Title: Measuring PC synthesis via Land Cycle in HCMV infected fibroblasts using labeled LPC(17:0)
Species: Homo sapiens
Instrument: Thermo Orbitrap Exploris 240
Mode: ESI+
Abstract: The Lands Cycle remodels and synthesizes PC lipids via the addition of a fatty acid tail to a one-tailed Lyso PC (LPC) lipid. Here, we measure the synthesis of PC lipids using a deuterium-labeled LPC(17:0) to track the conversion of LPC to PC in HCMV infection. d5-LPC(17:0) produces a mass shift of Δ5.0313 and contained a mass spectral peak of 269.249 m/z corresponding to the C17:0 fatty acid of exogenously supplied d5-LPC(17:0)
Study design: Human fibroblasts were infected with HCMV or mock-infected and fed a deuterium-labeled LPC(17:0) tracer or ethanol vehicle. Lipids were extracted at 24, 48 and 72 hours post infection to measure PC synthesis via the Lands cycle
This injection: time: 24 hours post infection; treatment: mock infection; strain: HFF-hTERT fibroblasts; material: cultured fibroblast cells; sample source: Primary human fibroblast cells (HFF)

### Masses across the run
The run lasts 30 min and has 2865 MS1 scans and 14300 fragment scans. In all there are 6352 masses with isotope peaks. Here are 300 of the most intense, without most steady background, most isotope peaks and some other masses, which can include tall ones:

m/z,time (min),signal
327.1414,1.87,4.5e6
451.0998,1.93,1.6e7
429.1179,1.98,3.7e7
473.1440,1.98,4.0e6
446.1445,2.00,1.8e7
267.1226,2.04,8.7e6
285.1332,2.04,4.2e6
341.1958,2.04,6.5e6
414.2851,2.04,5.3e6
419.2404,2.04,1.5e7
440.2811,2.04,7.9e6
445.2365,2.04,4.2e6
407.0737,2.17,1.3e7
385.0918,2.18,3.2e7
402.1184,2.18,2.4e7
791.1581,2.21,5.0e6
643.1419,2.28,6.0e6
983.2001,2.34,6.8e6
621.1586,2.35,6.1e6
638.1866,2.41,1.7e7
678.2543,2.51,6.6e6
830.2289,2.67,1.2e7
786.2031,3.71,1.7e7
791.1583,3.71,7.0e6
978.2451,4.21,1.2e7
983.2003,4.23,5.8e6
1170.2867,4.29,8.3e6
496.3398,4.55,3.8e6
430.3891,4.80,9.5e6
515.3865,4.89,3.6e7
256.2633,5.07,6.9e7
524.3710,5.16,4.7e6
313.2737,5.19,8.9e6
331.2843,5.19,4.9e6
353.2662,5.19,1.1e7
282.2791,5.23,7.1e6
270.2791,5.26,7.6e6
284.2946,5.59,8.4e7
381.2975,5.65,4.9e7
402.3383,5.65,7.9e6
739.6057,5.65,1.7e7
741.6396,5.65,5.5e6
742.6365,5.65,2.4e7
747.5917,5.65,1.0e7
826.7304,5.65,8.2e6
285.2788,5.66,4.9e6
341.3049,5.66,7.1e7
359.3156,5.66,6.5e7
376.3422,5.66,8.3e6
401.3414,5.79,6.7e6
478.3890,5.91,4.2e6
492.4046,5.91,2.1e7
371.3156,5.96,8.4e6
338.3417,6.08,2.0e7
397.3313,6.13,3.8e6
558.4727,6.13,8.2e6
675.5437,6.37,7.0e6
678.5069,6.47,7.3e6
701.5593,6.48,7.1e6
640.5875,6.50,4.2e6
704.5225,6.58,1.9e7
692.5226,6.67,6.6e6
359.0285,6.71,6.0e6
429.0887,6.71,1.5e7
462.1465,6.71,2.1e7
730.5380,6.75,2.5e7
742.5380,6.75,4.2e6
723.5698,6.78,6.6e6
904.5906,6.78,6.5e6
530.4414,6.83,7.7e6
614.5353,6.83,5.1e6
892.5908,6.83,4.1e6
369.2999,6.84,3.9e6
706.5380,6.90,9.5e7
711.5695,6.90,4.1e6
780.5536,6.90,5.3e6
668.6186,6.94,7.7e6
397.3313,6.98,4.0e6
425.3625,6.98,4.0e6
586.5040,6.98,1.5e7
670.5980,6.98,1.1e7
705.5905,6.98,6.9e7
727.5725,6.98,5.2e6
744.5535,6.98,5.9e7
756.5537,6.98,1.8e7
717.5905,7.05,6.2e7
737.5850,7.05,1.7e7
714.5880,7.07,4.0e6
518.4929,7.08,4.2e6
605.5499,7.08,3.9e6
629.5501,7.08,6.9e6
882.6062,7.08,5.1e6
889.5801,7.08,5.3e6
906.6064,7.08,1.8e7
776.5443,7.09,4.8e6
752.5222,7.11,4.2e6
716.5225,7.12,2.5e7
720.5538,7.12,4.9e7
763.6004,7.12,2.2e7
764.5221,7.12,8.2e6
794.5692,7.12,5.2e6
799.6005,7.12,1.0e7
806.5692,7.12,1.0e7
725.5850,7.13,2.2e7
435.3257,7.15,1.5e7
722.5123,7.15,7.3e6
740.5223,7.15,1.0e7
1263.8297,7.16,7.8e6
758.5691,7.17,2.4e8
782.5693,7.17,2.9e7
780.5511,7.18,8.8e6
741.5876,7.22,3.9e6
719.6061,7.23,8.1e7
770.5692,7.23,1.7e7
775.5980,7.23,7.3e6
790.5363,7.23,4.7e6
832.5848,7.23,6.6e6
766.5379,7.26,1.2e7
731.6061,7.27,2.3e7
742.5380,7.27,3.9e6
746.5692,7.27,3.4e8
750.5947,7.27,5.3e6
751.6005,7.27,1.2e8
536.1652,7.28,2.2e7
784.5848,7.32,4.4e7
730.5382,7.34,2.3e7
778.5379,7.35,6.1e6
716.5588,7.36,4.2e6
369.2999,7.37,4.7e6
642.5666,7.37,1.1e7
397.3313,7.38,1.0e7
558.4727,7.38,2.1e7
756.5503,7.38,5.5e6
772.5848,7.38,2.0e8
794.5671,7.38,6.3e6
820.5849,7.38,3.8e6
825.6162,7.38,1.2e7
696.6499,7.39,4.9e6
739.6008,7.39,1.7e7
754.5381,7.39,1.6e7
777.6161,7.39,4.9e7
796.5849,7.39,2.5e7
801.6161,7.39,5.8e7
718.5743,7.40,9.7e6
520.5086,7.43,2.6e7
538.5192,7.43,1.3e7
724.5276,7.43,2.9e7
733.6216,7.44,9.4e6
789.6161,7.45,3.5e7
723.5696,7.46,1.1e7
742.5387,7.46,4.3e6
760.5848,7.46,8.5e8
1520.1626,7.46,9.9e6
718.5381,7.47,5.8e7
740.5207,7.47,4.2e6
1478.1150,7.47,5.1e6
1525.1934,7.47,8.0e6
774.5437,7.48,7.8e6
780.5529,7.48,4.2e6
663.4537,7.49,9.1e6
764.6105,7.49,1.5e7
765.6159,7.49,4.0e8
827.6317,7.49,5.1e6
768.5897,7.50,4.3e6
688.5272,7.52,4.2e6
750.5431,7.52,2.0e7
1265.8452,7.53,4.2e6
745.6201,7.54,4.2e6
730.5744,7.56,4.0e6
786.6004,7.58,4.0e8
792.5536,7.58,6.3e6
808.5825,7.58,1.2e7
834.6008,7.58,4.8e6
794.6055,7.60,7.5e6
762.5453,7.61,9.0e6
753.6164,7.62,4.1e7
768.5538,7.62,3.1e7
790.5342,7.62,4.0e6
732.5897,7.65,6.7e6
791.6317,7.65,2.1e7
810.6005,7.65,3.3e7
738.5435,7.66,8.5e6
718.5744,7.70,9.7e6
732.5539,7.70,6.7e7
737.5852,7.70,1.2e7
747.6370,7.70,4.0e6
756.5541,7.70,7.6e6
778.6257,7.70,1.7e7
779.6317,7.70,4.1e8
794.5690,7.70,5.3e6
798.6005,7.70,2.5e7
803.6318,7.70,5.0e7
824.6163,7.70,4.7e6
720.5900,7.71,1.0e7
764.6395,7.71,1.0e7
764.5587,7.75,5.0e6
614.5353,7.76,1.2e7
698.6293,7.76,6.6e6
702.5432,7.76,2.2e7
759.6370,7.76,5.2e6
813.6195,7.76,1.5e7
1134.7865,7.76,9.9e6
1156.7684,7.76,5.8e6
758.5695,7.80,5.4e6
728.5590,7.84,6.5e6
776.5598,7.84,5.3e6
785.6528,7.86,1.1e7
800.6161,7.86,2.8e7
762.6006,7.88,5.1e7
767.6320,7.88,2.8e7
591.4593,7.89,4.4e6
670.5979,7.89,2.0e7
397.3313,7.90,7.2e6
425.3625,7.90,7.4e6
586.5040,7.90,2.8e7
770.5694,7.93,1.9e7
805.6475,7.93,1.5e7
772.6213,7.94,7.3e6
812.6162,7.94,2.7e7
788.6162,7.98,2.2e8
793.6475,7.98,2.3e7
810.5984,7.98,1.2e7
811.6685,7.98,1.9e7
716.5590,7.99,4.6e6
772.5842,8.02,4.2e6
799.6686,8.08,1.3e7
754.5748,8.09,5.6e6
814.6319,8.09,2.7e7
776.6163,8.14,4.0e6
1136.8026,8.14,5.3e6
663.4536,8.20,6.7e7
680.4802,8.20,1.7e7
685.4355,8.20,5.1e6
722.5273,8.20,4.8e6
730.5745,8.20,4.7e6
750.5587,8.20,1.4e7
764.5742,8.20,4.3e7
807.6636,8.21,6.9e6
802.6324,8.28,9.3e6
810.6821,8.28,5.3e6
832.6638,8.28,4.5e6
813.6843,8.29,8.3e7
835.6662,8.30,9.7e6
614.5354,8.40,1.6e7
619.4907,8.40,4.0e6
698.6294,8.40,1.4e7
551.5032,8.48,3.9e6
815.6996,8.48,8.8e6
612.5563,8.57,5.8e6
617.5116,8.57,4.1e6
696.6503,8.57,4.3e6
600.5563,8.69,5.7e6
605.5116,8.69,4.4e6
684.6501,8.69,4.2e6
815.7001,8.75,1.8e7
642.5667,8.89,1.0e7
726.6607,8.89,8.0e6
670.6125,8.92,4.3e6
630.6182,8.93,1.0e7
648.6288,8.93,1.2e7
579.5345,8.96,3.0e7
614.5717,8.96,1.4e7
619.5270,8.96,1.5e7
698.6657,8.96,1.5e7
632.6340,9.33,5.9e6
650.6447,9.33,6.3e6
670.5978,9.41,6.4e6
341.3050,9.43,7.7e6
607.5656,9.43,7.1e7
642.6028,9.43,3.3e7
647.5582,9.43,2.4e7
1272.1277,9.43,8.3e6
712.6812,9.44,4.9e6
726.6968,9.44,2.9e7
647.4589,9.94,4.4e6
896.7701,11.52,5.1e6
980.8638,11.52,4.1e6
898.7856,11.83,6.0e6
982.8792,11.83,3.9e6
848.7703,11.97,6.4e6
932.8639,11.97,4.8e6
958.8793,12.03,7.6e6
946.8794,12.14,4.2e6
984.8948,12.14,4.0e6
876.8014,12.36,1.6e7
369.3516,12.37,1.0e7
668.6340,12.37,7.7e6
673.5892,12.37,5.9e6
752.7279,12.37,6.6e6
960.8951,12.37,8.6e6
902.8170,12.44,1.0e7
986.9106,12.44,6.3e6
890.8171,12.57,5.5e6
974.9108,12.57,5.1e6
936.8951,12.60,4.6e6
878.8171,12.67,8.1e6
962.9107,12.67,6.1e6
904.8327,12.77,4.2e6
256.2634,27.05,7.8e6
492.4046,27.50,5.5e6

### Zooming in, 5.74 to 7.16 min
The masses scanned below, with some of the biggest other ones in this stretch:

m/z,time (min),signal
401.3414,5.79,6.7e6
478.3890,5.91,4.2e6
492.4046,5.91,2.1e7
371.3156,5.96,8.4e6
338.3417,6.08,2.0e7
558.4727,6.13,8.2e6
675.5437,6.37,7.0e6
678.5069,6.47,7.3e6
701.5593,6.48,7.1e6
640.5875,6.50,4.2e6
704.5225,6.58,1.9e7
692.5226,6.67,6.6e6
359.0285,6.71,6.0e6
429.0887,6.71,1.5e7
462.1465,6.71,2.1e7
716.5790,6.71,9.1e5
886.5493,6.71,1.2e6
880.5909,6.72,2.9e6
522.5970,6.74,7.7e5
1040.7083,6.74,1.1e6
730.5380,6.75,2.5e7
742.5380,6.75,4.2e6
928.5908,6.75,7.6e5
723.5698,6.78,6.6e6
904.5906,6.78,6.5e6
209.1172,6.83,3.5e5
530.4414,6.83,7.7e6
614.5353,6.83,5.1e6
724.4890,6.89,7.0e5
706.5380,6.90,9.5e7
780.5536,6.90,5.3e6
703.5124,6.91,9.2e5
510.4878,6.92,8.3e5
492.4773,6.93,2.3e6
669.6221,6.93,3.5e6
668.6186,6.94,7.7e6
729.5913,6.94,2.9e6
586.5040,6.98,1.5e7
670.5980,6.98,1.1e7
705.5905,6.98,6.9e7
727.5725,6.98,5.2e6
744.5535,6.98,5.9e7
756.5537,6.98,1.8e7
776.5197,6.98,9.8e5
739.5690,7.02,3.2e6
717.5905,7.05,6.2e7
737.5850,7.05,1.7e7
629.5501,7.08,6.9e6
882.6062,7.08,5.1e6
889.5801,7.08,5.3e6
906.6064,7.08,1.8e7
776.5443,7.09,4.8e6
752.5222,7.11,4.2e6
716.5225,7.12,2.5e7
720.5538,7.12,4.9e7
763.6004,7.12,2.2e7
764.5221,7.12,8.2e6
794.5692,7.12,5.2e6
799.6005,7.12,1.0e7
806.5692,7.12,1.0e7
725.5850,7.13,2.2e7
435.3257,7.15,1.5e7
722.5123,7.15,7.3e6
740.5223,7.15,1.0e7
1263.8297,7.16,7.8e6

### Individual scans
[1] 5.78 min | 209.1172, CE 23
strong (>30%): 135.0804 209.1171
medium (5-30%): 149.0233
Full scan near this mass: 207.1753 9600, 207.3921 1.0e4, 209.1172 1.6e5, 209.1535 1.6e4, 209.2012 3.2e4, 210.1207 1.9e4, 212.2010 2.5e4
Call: Composition C12H17O3+; not identified further.
Fragment ions: 135.0804: C9H11O+; 209.1171: C12H17O3+ precursor

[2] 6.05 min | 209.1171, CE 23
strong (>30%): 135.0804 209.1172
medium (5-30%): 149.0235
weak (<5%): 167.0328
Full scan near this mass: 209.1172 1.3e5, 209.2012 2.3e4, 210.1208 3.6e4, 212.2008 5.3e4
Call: Composition C12H17O3+; not identified further.
Fragment ions: 135.0804: C9H11O+; 209.1172: C12H17O3+ precursor

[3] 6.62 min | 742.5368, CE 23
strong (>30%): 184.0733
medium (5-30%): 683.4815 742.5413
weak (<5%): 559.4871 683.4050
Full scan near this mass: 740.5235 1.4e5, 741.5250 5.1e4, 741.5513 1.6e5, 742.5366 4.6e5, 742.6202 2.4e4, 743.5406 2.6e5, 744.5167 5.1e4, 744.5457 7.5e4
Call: Ion formula probably C41H77NO8P+.
Fragment ions: 184.0733: C5H15NO4P+; 742.5413: C41H77NO8P+ precursor

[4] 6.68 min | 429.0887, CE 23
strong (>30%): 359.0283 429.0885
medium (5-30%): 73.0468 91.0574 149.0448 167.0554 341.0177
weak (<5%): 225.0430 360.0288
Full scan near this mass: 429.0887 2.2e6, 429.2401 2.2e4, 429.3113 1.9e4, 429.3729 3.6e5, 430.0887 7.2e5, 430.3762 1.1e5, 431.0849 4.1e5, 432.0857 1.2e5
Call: Likely siloxane background ion.

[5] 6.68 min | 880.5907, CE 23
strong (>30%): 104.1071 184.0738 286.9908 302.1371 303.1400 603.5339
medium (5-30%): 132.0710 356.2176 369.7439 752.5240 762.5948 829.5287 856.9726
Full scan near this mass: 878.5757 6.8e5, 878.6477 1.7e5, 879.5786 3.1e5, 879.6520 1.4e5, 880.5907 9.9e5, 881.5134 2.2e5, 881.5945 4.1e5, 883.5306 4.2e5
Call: Ion formula probably C45H87NO13P+.
Fragment ions: 184.0738: C5H15NO4P+; 286.9908: C9H5NO10+•; 302.1371: C10H25NO7P+; 603.5339: C39H71O4+; 752.5240: C42H75NO8P+

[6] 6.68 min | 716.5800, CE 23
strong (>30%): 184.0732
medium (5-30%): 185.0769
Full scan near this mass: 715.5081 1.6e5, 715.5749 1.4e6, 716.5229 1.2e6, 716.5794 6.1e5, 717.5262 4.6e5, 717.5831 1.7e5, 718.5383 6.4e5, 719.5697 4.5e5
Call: Likely the lipid SM 35:2;O2 (C40H79N2O6P, [M+H]+). The selected precursor is its M+1 isotope peak. The spectrum may be mixed.

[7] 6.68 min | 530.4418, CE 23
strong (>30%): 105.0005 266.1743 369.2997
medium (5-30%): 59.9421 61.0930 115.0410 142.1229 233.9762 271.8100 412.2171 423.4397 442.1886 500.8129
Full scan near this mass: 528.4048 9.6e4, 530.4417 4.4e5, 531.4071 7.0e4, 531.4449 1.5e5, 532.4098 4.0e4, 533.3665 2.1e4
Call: Ion formula probably C30H60NO6+.

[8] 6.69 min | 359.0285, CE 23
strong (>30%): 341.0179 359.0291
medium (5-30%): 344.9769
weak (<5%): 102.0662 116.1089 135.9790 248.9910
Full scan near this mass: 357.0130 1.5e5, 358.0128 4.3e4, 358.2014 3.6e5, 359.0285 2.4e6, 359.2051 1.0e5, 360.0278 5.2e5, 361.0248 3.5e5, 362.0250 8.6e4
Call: Precursor loses H2O to 341.0179.

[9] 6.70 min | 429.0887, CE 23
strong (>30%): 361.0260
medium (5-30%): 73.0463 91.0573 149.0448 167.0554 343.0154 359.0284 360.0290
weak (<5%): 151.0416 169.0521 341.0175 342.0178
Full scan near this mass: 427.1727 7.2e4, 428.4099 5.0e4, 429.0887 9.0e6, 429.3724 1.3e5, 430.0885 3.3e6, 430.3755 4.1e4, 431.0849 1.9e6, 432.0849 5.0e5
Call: Precursor loses C5H8 to 361.0260.

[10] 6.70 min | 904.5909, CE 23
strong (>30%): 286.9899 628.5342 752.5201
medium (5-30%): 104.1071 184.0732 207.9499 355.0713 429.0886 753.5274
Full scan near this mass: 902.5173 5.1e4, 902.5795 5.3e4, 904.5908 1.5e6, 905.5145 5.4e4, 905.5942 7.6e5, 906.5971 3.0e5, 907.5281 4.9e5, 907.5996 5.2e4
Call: Ion formula probably C47H87NO13P+.
Fragment ions: 184.0732: C5H15NO4P+

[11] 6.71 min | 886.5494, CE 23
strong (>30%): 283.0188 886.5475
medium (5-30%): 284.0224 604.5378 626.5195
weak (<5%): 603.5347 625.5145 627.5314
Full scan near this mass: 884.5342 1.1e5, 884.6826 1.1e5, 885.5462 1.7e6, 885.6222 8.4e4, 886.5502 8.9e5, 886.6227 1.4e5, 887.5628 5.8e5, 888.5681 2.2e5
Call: Likely the lipid PI 36:2 (C45H83O13P, [M+Na]+). The selected precursor is its M+1 isotope peak.

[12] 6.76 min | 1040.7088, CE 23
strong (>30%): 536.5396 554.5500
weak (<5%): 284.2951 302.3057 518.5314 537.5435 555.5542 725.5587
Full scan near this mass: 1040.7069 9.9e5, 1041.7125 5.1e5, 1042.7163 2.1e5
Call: Composition C53H102NO18+; not identified further. Some main peaks are unassigned, so the spectrum may be mixed.

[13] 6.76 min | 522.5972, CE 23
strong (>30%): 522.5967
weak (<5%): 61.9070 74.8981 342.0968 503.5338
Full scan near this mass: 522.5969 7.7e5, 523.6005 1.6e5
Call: Ion formula probably C36H76N+.

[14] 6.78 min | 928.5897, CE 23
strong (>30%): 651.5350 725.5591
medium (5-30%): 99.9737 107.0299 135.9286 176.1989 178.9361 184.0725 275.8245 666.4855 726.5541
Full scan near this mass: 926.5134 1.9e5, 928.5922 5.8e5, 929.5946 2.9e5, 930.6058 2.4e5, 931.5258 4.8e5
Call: Ion formula probably C49H87NO13P+. Likely class: Glycerophospholipids.
Fragment ions: 184.0725: C5H15NO4P+; 651.5350: C43H71O4+; 666.4855: C38H69NO6P+; 725.5591: C45H75NO6+•; 726.5541: C42H79O7P+•

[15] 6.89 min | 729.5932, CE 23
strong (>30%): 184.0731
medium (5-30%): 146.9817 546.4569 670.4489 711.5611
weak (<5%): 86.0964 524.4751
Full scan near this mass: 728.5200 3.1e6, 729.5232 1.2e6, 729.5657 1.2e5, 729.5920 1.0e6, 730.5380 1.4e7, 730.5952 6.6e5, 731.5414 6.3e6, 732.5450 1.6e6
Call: Lipid SM 36:2;O2 (C41H81N2O6P, [M+H]+); chains and positions are not fixed.
Fragment ions: 184.0731: C5H15NO4P+

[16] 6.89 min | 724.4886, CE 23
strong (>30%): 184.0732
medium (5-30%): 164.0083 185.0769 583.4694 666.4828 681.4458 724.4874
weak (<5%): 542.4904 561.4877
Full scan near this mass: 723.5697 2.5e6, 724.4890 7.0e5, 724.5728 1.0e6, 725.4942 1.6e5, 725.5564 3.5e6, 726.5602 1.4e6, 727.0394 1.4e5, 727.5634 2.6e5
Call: Composition C38H72NNaO8P+; not identified further.
Fragment ions: 164.0083: C2H8NNaO4P+; 542.4904: C34H65NNaO2+; 583.4694: C36H64NaO4+; 666.4828: C36H70NNaO6P+; 681.4458: C36H67NaO8P+; 724.4874: C38H72NNaO8P+ precursor

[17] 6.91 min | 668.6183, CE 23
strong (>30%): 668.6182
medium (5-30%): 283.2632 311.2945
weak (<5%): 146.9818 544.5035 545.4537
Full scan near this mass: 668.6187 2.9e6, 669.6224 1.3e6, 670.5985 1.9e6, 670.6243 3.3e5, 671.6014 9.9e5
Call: Composition C41H82NO5+; not identified further.
Fragment ions: 283.2632: C18H35O2+; 311.2945: C20H39O2+; 668.6182: C41H82NO5+ precursor

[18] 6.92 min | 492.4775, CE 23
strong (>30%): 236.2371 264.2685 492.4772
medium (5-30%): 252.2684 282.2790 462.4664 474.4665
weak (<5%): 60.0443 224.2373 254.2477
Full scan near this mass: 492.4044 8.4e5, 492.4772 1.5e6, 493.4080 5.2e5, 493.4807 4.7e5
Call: Composition C32H62NO2+; not identified further. Likely class: Sphingolipids.
Fragment ions: 236.2371: C16H30N+; 252.2684: C17H34N+; 254.2477: C16H32NO+; 264.2685: C18H34N+; 282.2790: C18H36NO+; 462.4664: C31H60NO+; 474.4665: C32H60NO+; 492.4772: C32H62NO2+ precursor

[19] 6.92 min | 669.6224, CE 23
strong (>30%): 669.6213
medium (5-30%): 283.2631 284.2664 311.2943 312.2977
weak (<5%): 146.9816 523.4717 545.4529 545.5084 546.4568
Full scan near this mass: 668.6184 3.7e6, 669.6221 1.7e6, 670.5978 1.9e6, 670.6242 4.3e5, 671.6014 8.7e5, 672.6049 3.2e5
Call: Composition C41H82NO5+; not identified further. The selected precursor is its M+1 isotope peak.

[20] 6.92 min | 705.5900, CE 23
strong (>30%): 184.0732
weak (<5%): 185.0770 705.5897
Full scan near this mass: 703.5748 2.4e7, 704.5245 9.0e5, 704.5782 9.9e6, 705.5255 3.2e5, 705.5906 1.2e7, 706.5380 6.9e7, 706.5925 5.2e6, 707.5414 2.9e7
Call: Composition C39H82N2O6P+; not identified further. Likely class: Sphingolipids.
Fragment ions: 184.0732: C5H15NO4P+; 705.5897: C39H82N2O6P+ precursor

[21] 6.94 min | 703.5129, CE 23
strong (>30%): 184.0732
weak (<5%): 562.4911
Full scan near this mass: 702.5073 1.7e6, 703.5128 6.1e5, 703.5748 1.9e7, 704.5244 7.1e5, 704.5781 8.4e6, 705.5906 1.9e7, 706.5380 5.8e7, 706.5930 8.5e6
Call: Ion formula probably C38H73NO8P+. The selected precursor is its M+1 isotope peak. The spectrum may be mixed.

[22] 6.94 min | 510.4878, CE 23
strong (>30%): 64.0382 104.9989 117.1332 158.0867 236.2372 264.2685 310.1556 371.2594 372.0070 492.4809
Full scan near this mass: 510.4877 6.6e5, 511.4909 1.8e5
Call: Tentatively the lipid Cer 32:1;O2 (C32H63NO3, [M+H]+). Some main peaks are unassigned, so the spectrum may be mixed.

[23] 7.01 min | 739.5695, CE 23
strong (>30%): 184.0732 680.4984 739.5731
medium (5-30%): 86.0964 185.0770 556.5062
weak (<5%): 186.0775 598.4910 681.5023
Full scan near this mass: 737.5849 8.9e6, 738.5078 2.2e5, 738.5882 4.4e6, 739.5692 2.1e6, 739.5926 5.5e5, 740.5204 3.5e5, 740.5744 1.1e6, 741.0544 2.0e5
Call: Ion C40H81N2NaO6P+, likely [M+Na]+ of C40H81N2O6P; structure open. Likely class: Sphingolipids.
Fragment ions: 86.0964: C5H12N+; 556.5062: C35H67NNaO2+; 680.4984: C37H72NNaO6P+; 739.5731: C40H81N2NaO6P+ precursor

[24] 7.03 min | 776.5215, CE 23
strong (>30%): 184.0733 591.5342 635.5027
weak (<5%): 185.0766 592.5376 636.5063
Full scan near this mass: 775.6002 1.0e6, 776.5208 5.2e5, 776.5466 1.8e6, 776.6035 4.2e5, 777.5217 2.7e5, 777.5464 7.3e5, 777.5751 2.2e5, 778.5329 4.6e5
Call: Composition C44H75NO8P+; not identified further. Likely class: Glycerophospholipids.
Fragment ions: 184.0733: C5H15NO4P+; 591.5342: C38H71O4+; 635.5027: C42H67O4+

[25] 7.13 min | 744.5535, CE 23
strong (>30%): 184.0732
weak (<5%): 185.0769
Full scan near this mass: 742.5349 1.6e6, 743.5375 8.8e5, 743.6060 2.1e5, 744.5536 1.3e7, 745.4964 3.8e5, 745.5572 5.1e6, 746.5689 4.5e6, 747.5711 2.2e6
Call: Ion C41H79NO8P+, likely [M+H]+ of C41H78NO8P; structure open. Likely class: Glycerophospholipids.
Fragment ions: 184.0732: C5H15NO4P+

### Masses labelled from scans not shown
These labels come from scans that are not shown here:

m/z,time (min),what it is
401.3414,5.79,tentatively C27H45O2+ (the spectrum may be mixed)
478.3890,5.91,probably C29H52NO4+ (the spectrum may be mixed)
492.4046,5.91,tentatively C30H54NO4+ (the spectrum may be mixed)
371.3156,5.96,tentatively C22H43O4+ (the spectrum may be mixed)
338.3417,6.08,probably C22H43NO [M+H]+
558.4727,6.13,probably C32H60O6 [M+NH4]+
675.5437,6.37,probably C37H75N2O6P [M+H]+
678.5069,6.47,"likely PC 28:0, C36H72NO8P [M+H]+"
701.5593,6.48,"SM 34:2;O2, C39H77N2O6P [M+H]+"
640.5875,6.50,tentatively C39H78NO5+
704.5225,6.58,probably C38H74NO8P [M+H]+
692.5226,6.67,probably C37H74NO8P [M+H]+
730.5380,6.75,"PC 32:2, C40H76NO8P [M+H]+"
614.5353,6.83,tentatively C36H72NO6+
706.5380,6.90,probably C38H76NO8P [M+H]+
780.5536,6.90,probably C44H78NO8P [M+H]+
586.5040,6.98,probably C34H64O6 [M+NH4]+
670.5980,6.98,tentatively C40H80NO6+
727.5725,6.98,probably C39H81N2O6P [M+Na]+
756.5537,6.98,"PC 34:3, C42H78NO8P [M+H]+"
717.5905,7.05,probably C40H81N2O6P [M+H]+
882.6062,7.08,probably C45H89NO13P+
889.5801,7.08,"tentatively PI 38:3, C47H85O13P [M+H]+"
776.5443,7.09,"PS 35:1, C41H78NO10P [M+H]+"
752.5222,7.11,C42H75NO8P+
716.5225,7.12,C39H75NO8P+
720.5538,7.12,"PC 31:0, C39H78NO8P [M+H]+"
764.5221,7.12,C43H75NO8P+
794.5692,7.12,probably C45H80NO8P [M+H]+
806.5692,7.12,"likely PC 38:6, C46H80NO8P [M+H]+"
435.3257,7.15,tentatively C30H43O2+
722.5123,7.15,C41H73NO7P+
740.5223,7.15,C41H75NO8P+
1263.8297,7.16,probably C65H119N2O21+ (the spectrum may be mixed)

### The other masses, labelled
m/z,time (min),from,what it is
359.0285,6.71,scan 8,unlabelled
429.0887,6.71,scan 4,probably a siloxane background ion
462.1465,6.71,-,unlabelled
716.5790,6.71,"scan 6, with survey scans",probably an isotope peak of 715.5747
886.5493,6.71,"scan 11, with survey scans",probably an isotope peak of 885.5463
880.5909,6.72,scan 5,tentatively C45H87NO13P+
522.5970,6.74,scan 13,tentatively C36H76N+
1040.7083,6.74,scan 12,probably C53H102NO18+ (the spectrum may be mixed)
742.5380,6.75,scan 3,tentatively C41H77NO8P+
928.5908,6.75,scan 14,tentatively C49H87NO13P+
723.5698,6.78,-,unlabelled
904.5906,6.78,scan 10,tentatively C47H87NO13P+
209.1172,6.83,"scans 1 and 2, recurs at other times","C12H17O3+ (perhaps background, or a peak's tail)"
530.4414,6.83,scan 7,tentatively C30H60NO6+
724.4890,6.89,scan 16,C38H72NNaO8P+
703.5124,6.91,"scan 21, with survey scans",probably an isotope peak of 702.5071
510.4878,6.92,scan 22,"tentatively Cer 32:1;O2, C32H63NO3 [M+H]+ (the spectrum may be mixed)"
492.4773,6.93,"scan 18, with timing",probably [M+H-H2O]+ of the molecule that gives 510.4878 (tentatively Cer 32:1;O2)
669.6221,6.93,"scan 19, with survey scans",probably an isotope peak of 668.6186
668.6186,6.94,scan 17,C41H82NO5+
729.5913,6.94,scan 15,"SM 36:2;O2, C41H81N2O6P [M+H]+"
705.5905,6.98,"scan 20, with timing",probably [M+H]+ of the molecule that gives 727.5725 (C39H81N2O6P)
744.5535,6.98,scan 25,probably C41H78NO8P [M+H]+
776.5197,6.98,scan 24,C44H75NO8P+
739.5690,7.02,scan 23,probably C40H81N2O6P [M+Na]+
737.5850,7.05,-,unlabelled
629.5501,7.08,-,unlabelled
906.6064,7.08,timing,probably [M+NH4]+ of the molecule that gives 889.5801 (tentatively PI 38:3)
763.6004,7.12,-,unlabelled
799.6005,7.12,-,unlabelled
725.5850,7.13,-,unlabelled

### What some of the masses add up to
- At 6.92 min, 2 masses probably come from one molecule, tentatively Cer 32:1;O2 (C32H63NO3): 510.4878 [M+H]+ and 492.4773 [M+H-H2O]+.
- At 6.98 min, 2 masses probably come from one molecule, C39H81N2O6P: 727.5725 [M+Na]+ and 705.5905 [M+H]+.
- At 7.08 min, 2 masses probably come from one molecule, tentatively PI 38:3 (C47H85O13P): 889.5801 [M+H]+ and 906.6064 [M+NH4]+.